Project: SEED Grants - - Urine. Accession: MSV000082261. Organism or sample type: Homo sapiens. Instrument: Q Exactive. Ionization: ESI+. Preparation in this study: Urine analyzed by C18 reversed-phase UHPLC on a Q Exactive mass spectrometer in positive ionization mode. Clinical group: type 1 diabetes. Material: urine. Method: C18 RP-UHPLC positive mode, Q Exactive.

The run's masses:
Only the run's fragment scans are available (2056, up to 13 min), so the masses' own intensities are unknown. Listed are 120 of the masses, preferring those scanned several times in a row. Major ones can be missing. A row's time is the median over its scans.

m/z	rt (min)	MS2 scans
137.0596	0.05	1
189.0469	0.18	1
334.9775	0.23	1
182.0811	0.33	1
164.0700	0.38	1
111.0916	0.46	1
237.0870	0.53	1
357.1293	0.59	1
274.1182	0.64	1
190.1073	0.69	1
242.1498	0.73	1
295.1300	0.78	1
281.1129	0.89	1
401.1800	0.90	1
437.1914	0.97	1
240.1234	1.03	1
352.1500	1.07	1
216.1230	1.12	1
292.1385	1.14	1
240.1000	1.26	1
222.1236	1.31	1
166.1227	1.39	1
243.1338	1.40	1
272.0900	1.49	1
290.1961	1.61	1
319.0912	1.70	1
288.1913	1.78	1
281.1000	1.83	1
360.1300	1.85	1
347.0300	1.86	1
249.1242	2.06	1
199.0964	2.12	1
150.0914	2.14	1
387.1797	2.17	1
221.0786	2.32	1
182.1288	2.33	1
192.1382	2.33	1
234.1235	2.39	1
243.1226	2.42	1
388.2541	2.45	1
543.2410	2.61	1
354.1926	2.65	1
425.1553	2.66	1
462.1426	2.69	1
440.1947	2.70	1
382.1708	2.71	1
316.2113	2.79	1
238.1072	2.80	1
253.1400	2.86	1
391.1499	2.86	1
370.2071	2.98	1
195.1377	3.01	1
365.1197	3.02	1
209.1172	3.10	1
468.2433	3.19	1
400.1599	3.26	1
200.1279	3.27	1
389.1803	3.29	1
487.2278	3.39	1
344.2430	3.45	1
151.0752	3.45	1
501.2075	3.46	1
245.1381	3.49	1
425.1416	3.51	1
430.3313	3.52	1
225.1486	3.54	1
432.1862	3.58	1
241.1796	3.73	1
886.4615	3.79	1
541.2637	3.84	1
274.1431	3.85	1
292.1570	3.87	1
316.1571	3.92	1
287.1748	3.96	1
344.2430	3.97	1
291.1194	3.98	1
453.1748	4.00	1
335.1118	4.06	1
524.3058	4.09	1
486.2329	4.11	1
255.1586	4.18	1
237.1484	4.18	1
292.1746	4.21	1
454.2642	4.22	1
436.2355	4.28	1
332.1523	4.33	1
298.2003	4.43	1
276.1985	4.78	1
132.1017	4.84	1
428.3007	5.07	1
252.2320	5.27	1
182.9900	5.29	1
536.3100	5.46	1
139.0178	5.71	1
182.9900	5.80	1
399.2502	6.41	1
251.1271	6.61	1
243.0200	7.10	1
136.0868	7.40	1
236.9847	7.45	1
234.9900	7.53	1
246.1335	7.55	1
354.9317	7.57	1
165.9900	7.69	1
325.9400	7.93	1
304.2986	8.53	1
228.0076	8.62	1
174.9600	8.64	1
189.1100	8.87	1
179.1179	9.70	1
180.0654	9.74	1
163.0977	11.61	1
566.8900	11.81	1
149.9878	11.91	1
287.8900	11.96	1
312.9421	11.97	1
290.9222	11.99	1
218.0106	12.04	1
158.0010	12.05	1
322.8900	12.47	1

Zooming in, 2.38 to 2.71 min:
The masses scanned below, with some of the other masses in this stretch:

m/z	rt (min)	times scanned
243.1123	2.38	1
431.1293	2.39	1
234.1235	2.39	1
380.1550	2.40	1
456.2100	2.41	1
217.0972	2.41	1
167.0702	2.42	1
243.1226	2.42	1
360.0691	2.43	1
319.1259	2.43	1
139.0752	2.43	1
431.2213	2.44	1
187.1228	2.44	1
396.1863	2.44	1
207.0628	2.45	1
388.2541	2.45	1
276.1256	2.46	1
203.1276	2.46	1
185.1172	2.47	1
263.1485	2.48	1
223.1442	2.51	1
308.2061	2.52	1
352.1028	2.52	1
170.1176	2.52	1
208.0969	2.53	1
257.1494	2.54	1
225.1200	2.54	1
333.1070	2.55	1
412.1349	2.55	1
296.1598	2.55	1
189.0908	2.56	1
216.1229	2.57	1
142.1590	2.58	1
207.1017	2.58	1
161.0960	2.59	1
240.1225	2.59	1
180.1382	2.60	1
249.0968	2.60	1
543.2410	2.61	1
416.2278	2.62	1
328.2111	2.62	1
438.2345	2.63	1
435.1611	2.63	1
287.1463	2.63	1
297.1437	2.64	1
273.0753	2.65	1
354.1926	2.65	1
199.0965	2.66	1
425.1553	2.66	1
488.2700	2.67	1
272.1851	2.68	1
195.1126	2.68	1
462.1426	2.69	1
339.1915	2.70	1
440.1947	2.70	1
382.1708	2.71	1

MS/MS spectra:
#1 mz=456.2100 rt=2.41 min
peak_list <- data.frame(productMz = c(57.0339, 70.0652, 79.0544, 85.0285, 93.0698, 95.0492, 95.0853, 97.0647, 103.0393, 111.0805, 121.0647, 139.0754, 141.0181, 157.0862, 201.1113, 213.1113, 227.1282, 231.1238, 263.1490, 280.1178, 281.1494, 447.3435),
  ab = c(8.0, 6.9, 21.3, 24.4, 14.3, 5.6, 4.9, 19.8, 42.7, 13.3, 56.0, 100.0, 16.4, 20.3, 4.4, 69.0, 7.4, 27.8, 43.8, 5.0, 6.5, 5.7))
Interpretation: By mass alone: 157.0862 C8H13O3+, 121.0647 C8H9O+, 111.0805 C7H11O+, 103.0393 C4H7O3+, 97.0647 C6H9O+, 95.0492 C6H7O+, 93.0698 C7H9+, 85.0285 C4H5O2+, 79.0544 C6H7+, 70.0652 C4H8N+, 57.0339 C3H5O+. Ranked ion formulas (unconfirmed): C22H31N3NaO6+, score 0.11.

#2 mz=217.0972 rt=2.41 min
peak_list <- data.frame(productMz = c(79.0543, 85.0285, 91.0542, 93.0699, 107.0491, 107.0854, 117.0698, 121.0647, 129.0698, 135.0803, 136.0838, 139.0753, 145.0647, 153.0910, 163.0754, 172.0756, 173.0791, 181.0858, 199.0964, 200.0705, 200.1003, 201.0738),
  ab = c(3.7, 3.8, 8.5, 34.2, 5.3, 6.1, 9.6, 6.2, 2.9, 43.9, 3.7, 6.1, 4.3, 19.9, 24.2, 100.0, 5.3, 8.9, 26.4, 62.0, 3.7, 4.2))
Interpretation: The ion is C12H13N2O2+. (p = 0.99).
Peaks:
- 91.0542: C7H7+
- 93.0699: C7H9+
- 107.0491: C7H7O+
- 107.0854: C8H11+
- 117.0698: C9H9+
- 121.0647: C8H9O+ (C4H4N2O lost)
- 135.0803: C9H11O+ (C3H2N2O lost)
- 139.0753: C8H11O2+ (C4H2N2 lost)
- 145.0647: C10H9O+ (C2H4N2O lost)
- 163.0754: C10H11O2+ (C2H2N2 lost)
- 172.0756: C11H10NO+ (CH3NO lost)
- 200.0705: C12H10NO2+ (NH3 lost)

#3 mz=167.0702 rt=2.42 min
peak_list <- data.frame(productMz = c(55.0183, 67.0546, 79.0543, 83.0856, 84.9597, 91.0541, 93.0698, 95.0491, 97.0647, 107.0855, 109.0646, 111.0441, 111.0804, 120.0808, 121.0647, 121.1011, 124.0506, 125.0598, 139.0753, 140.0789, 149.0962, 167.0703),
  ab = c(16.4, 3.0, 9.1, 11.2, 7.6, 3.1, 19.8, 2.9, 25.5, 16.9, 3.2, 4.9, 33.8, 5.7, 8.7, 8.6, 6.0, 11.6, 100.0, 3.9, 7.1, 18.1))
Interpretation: The ion is C9H11O3+. (p = 1.00).
Peaks:
- 55.0183: C3H3O+
- 79.0543: C6H7+ (C3H4O3 lost)
- 83.0856: C6H11+ (C3O3 lost)
- 93.0698: C7H9+ (C2H2O3 lost)
- 97.0647: C6H9O+ (C3H2O2 lost)
- 111.0441: C6H7O2+ (C3H4O lost)
- 111.0804: C7H11O+ (C2O2 lost)
- 121.0647: C8H9O+ (CH2O2 lost)
- 125.0598: C7H9O2+ (C2H2O lost)
- 139.0753: C8H11O2+ (CO lost)
- 167.0703: C9H11O3+ (precursor)

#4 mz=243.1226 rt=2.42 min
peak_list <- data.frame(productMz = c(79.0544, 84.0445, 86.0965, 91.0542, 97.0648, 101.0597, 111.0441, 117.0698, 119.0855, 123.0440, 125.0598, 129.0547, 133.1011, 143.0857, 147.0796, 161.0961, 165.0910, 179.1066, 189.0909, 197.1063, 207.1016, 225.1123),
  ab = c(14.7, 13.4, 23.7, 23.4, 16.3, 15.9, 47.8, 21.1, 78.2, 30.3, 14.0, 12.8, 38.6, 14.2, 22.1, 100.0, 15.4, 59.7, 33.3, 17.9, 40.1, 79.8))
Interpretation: C12H19O5+ fits the precursor's mass; [M+H]+ of C12H18O5. Structure not assigned.
Peaks:
- 79.0544: C6H7+
- 91.0542: C7H7+
- 97.0648: C6H9O+
- 101.0597: C5H9O2+
- 111.0441: C6H7O2+
- 117.0698: C9H9+
- 119.0855: C9H11+
- 123.0440: C7H7O2+
- 125.0598: C7H9O2+
- 129.0547: C6H9O3+
- 133.1011: C10H13+
- 143.0857: C11H11+
- 147.0796: C10H11O+
- 161.0961: C11H13O+
- 165.0910: C10H13O2+ (C2H6O3 lost)
- 179.1066: C11H15O2+ (CH2O2 + H2O lost)
- 189.0909: C12H13O2+ (3 H2O lost)
- 207.1016: C12H15O3+ (2 H2O lost)
- 225.1123: C12H17O4+ (H2O lost)

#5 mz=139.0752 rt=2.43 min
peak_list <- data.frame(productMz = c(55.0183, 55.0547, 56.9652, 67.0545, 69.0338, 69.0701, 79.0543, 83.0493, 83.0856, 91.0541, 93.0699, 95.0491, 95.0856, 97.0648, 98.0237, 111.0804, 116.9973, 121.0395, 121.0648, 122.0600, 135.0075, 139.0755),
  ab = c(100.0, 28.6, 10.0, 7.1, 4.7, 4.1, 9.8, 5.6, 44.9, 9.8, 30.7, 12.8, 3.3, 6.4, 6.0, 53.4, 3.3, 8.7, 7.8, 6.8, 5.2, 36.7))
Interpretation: The ion is C8H11O2+. (p = 1.00).
Peaks:
- 55.0183: C3H3O+ (C5H8O lost)
- 55.0547: C4H7+ (C4H4O2 lost)
- 67.0545: C5H7+ (C3H4O2 lost)
- 69.0338: C4H5O+ (C4H6O lost)
- 69.0701: C5H9+ (C3H2O2 lost)
- 79.0543: C6H7+ (C2H4O2 lost)
- 83.0493: C5H7O+ (C3H4O lost)
- 83.0856: C6H11+ (C2O2 lost)
- 91.0541: C7H7+ (CH4O2 lost)
- 93.0699: C7H9+ (CH2O2 lost)
- 95.0491: C6H7O+ (C2H4O lost)
- 97.0648: C6H9O+ (C2H2O lost)
- 111.0804: C7H11O+ (CO lost)
- 121.0648: C8H9O+ (H2O lost)
- 139.0755: C8H11O2+ (precursor)

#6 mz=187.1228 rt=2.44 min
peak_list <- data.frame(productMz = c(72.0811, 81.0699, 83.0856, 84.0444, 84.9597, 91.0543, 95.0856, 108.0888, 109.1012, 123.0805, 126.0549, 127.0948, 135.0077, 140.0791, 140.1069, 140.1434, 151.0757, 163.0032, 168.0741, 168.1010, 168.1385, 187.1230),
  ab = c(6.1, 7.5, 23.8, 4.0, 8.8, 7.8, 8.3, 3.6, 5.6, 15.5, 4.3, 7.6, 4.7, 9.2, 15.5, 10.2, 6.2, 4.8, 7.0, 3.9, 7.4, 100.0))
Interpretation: Ion formula probably C12H15N2+.

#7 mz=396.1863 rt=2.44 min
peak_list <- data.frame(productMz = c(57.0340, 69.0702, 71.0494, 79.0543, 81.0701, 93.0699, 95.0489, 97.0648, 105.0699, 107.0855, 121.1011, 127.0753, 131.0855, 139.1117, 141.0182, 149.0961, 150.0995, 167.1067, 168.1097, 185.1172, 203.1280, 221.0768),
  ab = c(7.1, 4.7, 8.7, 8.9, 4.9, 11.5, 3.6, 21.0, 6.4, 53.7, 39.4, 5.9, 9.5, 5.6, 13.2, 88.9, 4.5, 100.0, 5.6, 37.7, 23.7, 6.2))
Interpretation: Ion C16H30NO10+, likely [M+NH4]+ of C16H26O10; structure open. (p = 0.99).
Peaks:
- 57.0340: C3H5O+
- 69.0702: C5H9+
- 71.0494: C4H7O+
- 79.0543: C6H7+
- 81.0701: C6H9+
- 93.0699: C7H9+
- 97.0648: C6H9O+
- 105.0699: C8H9+
- 107.0855: C8H11+
- 121.1011: C9H13+
- 127.0753: C7H11O2+
- 131.0855: C10H11+
- 139.1117: C9H15O+
- 141.0182: C6H5O4+
- 149.0961: C10H13O+
- 167.1067: C10H15O2+
- 185.1172: C10H17O3+
- 203.1280: C10H19O4+

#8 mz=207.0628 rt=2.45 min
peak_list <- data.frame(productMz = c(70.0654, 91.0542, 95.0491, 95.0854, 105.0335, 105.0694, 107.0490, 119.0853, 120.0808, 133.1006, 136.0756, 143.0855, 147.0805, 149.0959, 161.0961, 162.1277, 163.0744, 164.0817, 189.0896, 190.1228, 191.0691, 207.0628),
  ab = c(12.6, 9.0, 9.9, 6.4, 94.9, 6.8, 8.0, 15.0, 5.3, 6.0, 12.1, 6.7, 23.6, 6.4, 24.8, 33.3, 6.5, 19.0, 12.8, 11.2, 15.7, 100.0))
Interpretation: By mass alone: 107.0490 C7H7O+, 105.0694 C8H9+, 95.0854 C7H11+, 95.0491 C6H7O+, 91.0542 C7H7+, 70.0654 C4H8N+.

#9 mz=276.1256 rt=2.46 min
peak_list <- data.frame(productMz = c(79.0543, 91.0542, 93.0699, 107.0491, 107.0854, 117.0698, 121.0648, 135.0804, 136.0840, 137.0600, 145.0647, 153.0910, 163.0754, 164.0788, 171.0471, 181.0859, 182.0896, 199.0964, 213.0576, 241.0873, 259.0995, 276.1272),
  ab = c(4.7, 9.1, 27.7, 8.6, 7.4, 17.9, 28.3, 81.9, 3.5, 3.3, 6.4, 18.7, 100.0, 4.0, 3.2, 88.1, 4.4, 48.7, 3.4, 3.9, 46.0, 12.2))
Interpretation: Ion C12H22NO4S+, likely [M+NH4]+ of C12H18O4S; structure open. (p = 0.93).
Peaks:
- 79.0543: C6H7+
- 91.0542: C7H7+
- 93.0699: C7H9+
- 107.0491: C7H7O+
- 107.0854: C8H11+
- 117.0698: C9H9+
- 121.0648: C8H9O+
- 135.0804: C9H11O+
- 145.0647: C10H9O+
- 153.0910: C9H13O2+
- 163.0754: C10H11O2+
- 181.0859: C10H13O3+
- 199.0964: C10H15O4+ (C2H7NS lost)
- 259.0995: C12H19O4S+ (NH3 lost)
- 276.1272: C12H22NO4S+ (precursor)

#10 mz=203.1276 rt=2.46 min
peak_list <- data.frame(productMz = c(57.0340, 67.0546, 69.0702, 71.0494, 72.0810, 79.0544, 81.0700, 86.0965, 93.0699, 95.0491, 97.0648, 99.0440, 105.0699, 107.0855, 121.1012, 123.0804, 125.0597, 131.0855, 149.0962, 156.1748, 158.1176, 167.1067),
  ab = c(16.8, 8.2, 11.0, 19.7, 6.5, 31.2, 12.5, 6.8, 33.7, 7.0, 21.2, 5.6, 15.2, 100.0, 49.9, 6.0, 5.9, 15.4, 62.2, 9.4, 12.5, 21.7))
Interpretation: Ion C10H19O4+, likely [M+H]+ of C10H18O4; structure open. (p = 0.96).
Peaks:
- 57.0340: C3H5O+
- 67.0546: C5H7+
- 69.0702: C5H9+
- 71.0494: C4H7O+
- 79.0544: C6H7+
- 81.0700: C6H9+
- 93.0699: C7H9+
- 95.0491: C6H7O+
- 97.0648: C6H9O+
- 99.0440: C5H7O2+
- 105.0699: C8H9+
- 107.0855: C8H11+
- 121.1012: C9H13+
- 123.0804: C8H11O+
- 125.0597: C7H9O2+
- 131.0855: C10H11+
- 149.0962: C10H13O+ (3 H2O lost)
- 167.1067: C10H15O2+ (2 H2O lost)

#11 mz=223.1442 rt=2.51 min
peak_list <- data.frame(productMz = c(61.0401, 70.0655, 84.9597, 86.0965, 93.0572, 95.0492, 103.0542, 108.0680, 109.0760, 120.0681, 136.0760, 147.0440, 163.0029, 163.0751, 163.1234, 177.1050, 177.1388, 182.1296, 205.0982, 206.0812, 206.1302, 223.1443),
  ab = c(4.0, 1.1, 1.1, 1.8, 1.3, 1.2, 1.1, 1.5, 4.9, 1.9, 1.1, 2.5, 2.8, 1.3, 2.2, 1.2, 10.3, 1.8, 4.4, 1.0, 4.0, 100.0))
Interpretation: Ion formula probably C12H19N2O2+. (p = 0.83).
Peaks:
- 70.0655: C4H8N+
- 86.0965: C5H12N+
- 93.0572: C6H7N+•
- 95.0492: C6H7O+
- 103.0542: C8H7+
- 108.0680: C6H8N2+•
- 109.0760: C6H9N2+
- 120.0681: C7H8N2+•
- 136.0760: C8H10NO+ (C4H9NO lost)
- 163.0751: C10H11O2+ (C2H8N2 lost)
- 163.1234: C10H15N2+ (C2H4O2 lost)
- 177.1388: C11H17N2+ (CH2O2 lost)
- 223.1443: C12H19N2O2+ (precursor)

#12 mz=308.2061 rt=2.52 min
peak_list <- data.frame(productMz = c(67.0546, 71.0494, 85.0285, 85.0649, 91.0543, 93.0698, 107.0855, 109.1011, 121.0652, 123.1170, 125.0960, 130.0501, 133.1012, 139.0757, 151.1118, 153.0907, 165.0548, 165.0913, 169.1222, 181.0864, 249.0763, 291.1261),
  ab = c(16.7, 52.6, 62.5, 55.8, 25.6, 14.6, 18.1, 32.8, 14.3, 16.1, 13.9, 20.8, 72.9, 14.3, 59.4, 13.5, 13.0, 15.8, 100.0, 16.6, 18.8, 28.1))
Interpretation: Ion formula probably C14H30NO6+. This ion alone may not settle the call. (p = 0.54).
Peaks:
- 67.0546: C5H7+
- 71.0494: C4H7O+
- 85.0285: C4H5O2+
- 85.0649: C5H9O+
- 91.0543: C7H7+
- 93.0698: C7H9+
- 107.0855: C8H11+
- 109.1011: C8H13+
- 121.0652: C8H9O+
- 123.1170: C9H15+
- 125.0960: C8H13O+
- 130.0501: C5H8NO3+
- 133.1012: C10H13+
- 139.0757: C8H11O2+
- 151.1118: C10H15O+
- 153.0907: C9H13O2+
- 165.0548: C9H9O3+
- 165.0913: C10H13O2+
- 169.1222: C10H17O2+

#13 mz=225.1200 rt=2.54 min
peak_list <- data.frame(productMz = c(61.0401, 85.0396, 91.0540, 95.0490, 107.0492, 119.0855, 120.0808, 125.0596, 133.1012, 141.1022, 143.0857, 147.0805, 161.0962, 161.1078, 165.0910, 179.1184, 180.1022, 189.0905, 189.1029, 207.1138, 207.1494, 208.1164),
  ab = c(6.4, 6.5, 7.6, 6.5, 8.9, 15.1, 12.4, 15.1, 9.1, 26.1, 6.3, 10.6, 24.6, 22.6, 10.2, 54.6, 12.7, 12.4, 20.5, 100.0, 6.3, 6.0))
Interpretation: By mass alone: 141.1022 C7H13N2O+, 85.0396 C3H5N2O+.

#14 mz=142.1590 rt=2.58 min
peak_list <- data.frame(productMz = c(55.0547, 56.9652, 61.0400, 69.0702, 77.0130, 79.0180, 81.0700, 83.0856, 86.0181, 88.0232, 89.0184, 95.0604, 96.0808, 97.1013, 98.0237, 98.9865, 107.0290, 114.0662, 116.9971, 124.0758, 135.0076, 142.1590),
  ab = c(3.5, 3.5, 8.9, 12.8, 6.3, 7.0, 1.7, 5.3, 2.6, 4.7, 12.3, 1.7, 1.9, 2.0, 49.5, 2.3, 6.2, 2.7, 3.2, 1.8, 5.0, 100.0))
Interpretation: Ion formula probably C9H20N+.

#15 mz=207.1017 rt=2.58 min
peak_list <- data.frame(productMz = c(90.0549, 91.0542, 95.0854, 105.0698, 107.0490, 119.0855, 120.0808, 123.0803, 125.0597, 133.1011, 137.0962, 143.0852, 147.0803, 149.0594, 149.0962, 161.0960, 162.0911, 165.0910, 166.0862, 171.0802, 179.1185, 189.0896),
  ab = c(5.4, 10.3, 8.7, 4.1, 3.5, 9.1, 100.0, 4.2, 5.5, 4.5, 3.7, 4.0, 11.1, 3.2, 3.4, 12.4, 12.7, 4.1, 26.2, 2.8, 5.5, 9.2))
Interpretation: Mass differences fit CH2O2 to 161.0960, C2H4O2 to 147.0803. By mass alone: 125.0597 C7H9O2+, 119.0855 C9H11+, 95.0854 C7H11+, 91.0542 C7H7+.

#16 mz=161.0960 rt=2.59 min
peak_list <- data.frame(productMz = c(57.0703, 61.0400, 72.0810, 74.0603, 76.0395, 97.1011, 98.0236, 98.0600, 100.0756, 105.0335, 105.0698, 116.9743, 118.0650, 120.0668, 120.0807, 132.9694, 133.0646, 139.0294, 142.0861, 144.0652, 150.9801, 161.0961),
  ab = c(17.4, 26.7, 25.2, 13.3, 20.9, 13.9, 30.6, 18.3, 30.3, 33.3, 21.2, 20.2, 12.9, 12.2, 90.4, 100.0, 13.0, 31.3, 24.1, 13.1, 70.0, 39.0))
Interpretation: Mass differences fit C2H4 to 133.0646, C4H8 to 105.0335. By mass alone: 120.0807 C8H10N+, 118.0650 C8H8N+, 105.0698 C8H9+, 97.1011 C7H13+, 57.0703 C4H9+. Often a marker: 120.0807 (phenylalanine immonium); isomers are possible.

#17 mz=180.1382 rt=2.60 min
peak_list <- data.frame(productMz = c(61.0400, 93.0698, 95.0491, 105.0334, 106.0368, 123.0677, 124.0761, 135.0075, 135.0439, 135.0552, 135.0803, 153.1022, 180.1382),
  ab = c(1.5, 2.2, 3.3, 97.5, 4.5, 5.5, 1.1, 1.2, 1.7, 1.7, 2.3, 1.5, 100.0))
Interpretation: The ion is C11H18NO+.

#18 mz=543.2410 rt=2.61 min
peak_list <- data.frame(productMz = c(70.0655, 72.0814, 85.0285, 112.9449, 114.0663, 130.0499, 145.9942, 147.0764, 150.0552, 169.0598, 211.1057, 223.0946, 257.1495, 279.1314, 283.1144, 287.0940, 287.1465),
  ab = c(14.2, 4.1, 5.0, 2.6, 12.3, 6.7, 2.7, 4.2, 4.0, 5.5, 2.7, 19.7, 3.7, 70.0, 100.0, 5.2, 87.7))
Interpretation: By mass alone: 130.0499 C5H8NO3+, 114.0663 C4H8N3O+, 70.0655 C4H8N+.

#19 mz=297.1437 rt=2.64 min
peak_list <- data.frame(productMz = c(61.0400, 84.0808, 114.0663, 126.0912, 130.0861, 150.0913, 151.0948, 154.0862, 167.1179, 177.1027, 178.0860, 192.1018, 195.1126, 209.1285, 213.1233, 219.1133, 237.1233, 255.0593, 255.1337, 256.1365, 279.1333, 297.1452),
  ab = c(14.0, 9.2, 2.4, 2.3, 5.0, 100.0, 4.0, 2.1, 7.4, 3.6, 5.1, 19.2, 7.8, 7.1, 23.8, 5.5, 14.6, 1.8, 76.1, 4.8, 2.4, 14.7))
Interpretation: Ion formula probably C14H21N2O5+. (p = 0.51).
Peaks:
- 84.0808: C5H10N+
- 130.0861: C6H12NO2+
- 150.0913: C9H12NO+
- 167.1179: C9H15N2O+
- 178.0860: C10H12NO2+
- 192.1018: C11H14NO2+
- 195.1126: C10H15N2O2+
- 209.1285: C11H17N2O2+ (C3H4O3 lost)
- 213.1233: C10H17N2O3+ (C4H4O2 lost)
- 219.1133: C12H15N2O2+ (C2H6O3 lost)
- 237.1233: C12H17N2O3+ (C2H4O2 lost)
- 255.1337: C12H19N2O4+ (C2H2O lost)
- 297.1452: C14H21N2O5+ (precursor)

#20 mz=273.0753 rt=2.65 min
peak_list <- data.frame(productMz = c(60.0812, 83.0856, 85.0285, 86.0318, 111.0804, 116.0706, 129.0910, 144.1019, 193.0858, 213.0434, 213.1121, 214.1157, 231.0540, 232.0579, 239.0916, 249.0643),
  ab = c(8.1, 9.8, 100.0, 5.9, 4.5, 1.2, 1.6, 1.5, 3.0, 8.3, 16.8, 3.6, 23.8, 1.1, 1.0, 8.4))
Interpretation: By mass alone: 85.0285 C4H5O2+, 83.0856 C6H11+, 60.0812 C3H10N+. Often a marker: 85.0285 (the acylcarnitine marker); isomers are possible.

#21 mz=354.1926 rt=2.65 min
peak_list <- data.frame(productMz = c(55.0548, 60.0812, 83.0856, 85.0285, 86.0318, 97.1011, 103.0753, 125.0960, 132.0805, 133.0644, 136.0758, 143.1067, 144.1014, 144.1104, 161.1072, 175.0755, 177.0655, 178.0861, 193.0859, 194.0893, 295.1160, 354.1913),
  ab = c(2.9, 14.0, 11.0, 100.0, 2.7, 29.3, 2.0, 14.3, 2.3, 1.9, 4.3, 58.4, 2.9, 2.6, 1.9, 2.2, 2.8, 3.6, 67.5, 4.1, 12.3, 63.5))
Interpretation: Ion formula probably C18H28NO6+. (p = 0.70).
Peaks:
- 60.0812: C3H10N+
- 83.0856: C6H11+
- 85.0285: C4H5O2+
- 97.1011: C7H13+
- 125.0960: C8H13O+
- 136.0758: C8H10NO+
- 143.1067: C8H15O2+
- 193.0859: C11H13O3+
- 354.1913: C18H28NO6+ (precursor)

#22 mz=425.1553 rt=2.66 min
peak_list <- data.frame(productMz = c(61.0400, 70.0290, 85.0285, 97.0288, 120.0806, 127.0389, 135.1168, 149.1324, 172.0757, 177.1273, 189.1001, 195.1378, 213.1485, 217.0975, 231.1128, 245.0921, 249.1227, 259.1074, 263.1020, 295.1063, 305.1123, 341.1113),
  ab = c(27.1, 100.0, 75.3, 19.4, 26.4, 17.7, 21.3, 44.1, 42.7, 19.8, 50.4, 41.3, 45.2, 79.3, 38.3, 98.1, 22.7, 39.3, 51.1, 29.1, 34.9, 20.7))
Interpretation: Ion C19H25N2O9+, likely [M+H]+ of C19H24N2O9; structure open. (p = 0.88).
Peaks:
- 70.0290: C3H4NO+
- 85.0285: C4H5O2+
- 97.0288: C5H5O2+
- 120.0806: C8H10N+
- 127.0389: C6H7O3+
- 135.1168: C10H15+
- 149.1324: C11H17+
- 172.0757: C11H10NO+
- 177.1273: C12H17O+
- 195.1378: C12H19O2+
- 213.1485: C12H21O3+
- 217.0975: C12H13N2O2+
- 231.1128: C13H15N2O2+
- 245.0921: C13H13N2O3+
- 249.1227: C13H17N2O3+
- 259.1074: C14H15N2O3+
- 263.1020: C13H15N2O4+
- 305.1123: C15H17N2O5+
- 341.1113: C15H19NO8+•

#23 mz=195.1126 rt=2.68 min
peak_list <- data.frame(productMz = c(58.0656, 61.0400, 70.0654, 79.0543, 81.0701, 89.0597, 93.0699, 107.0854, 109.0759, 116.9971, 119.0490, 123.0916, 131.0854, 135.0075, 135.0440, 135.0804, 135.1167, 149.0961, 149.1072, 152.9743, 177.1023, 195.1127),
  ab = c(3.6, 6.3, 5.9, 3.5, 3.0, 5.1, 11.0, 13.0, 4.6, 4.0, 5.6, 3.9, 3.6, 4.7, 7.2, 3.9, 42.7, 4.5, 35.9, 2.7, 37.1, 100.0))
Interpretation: Ion C10H15N2O2+, likely [M+H]+ of C10H14N2O2; structure open. (p = 0.72).
Peaks:
- 58.0656: C3H8N+
- 70.0654: C4H8N+
- 79.0543: C6H7+
- 81.0701: C6H9+
- 93.0699: C7H9+
- 107.0854: C8H11+ (C2H4N2O2 lost)
- 109.0759: C6H9N2+ (C4H6O2 lost)
- 119.0490: C8H7O+ (C2H8N2O lost)
- 123.0916: C7H11N2+ (C3H4O2 lost)
- 135.0440: C8H7O2+ (C2H8N2 lost)
- 135.0804: C9H11O+ (CH4N2O lost)
- 149.1072: C9H13N2+ (CH2O2 lost)
- 177.1023: C10H13N2O+ (H2O lost)
- 195.1127: C10H15N2O2+ (precursor)
Chance of each structure for C10H14N2O2 [M+H]+:
- 3-ethyl-4-(1H-imidazol-5-ylmethyl)oxolan-2-one, CCC1C(=O)OCC1Cc1cnc[nH]1: 7%
- Laccarin, CC(O)=C1C(O)=NC2C1=NCCC2C: 6%
- other: 87%

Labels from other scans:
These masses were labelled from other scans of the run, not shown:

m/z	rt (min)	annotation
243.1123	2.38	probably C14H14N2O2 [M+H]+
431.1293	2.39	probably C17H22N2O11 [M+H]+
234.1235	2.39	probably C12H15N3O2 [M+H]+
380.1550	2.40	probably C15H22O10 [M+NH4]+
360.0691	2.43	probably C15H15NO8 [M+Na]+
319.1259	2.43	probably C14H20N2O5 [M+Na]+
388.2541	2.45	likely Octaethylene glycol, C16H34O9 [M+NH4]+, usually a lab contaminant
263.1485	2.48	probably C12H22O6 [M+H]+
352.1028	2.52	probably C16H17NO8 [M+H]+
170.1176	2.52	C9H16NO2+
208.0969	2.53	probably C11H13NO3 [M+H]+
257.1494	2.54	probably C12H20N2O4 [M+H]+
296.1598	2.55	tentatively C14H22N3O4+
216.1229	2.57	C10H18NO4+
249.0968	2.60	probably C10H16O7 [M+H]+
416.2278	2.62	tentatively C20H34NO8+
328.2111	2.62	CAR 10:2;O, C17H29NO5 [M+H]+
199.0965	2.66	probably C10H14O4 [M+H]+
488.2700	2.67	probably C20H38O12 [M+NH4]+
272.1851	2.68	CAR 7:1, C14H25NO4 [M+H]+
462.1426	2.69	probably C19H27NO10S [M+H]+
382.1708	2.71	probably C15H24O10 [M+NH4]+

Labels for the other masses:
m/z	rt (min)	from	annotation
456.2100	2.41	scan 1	unknown
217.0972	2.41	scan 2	C12H13N2O2+
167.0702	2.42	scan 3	C9H11O3+
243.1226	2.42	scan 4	probably C12H18O5 [M+H]+
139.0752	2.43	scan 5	C8H11O2+
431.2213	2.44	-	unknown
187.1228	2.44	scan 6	tentatively C12H15N2+
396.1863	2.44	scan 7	probably C16H26O10 [M+NH4]+
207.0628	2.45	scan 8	unknown
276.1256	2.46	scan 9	probably C12H18O4S [M+NH4]+
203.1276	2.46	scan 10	probably C10H18O4 [M+H]+
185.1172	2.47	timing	probably [M+H-H2O]+ of the molecule that gives 203.1276 (C10H18O4)
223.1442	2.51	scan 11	tentatively C12H19N2O2+
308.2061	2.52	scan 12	tentatively C14H30NO6+
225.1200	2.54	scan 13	unknown
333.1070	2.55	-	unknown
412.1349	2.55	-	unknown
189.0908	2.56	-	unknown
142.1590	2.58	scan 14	tentatively C9H20N+
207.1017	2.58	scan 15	unknown
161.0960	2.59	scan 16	unknown
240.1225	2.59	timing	probably [M+H-NH3]+ of the molecule that gives 257.1494 (C12H20N2O4)
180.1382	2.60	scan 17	probably C11H18NO+
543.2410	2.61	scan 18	unknown
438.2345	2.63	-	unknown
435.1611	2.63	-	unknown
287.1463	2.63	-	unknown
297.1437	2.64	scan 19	tentatively C14H21N2O5+
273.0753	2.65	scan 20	unknown
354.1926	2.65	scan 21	tentatively C18H28NO6+
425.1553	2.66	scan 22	probably C19H24N2O9 [M+H]+
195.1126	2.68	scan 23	probably C10H14N2O2 [M+H]+
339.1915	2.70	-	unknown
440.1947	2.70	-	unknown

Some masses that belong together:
- At 2.46 min, 2 masses probably come from one molecule, C10H18O4: 203.1276 [M+H]+ and 185.1172 [M+H-H2O]+.
- At 2.54 min, 2 masses probably come from one molecule, C12H20N2O4: 257.1494 [M+H]+ and 240.1225 [M+H-NH3]+.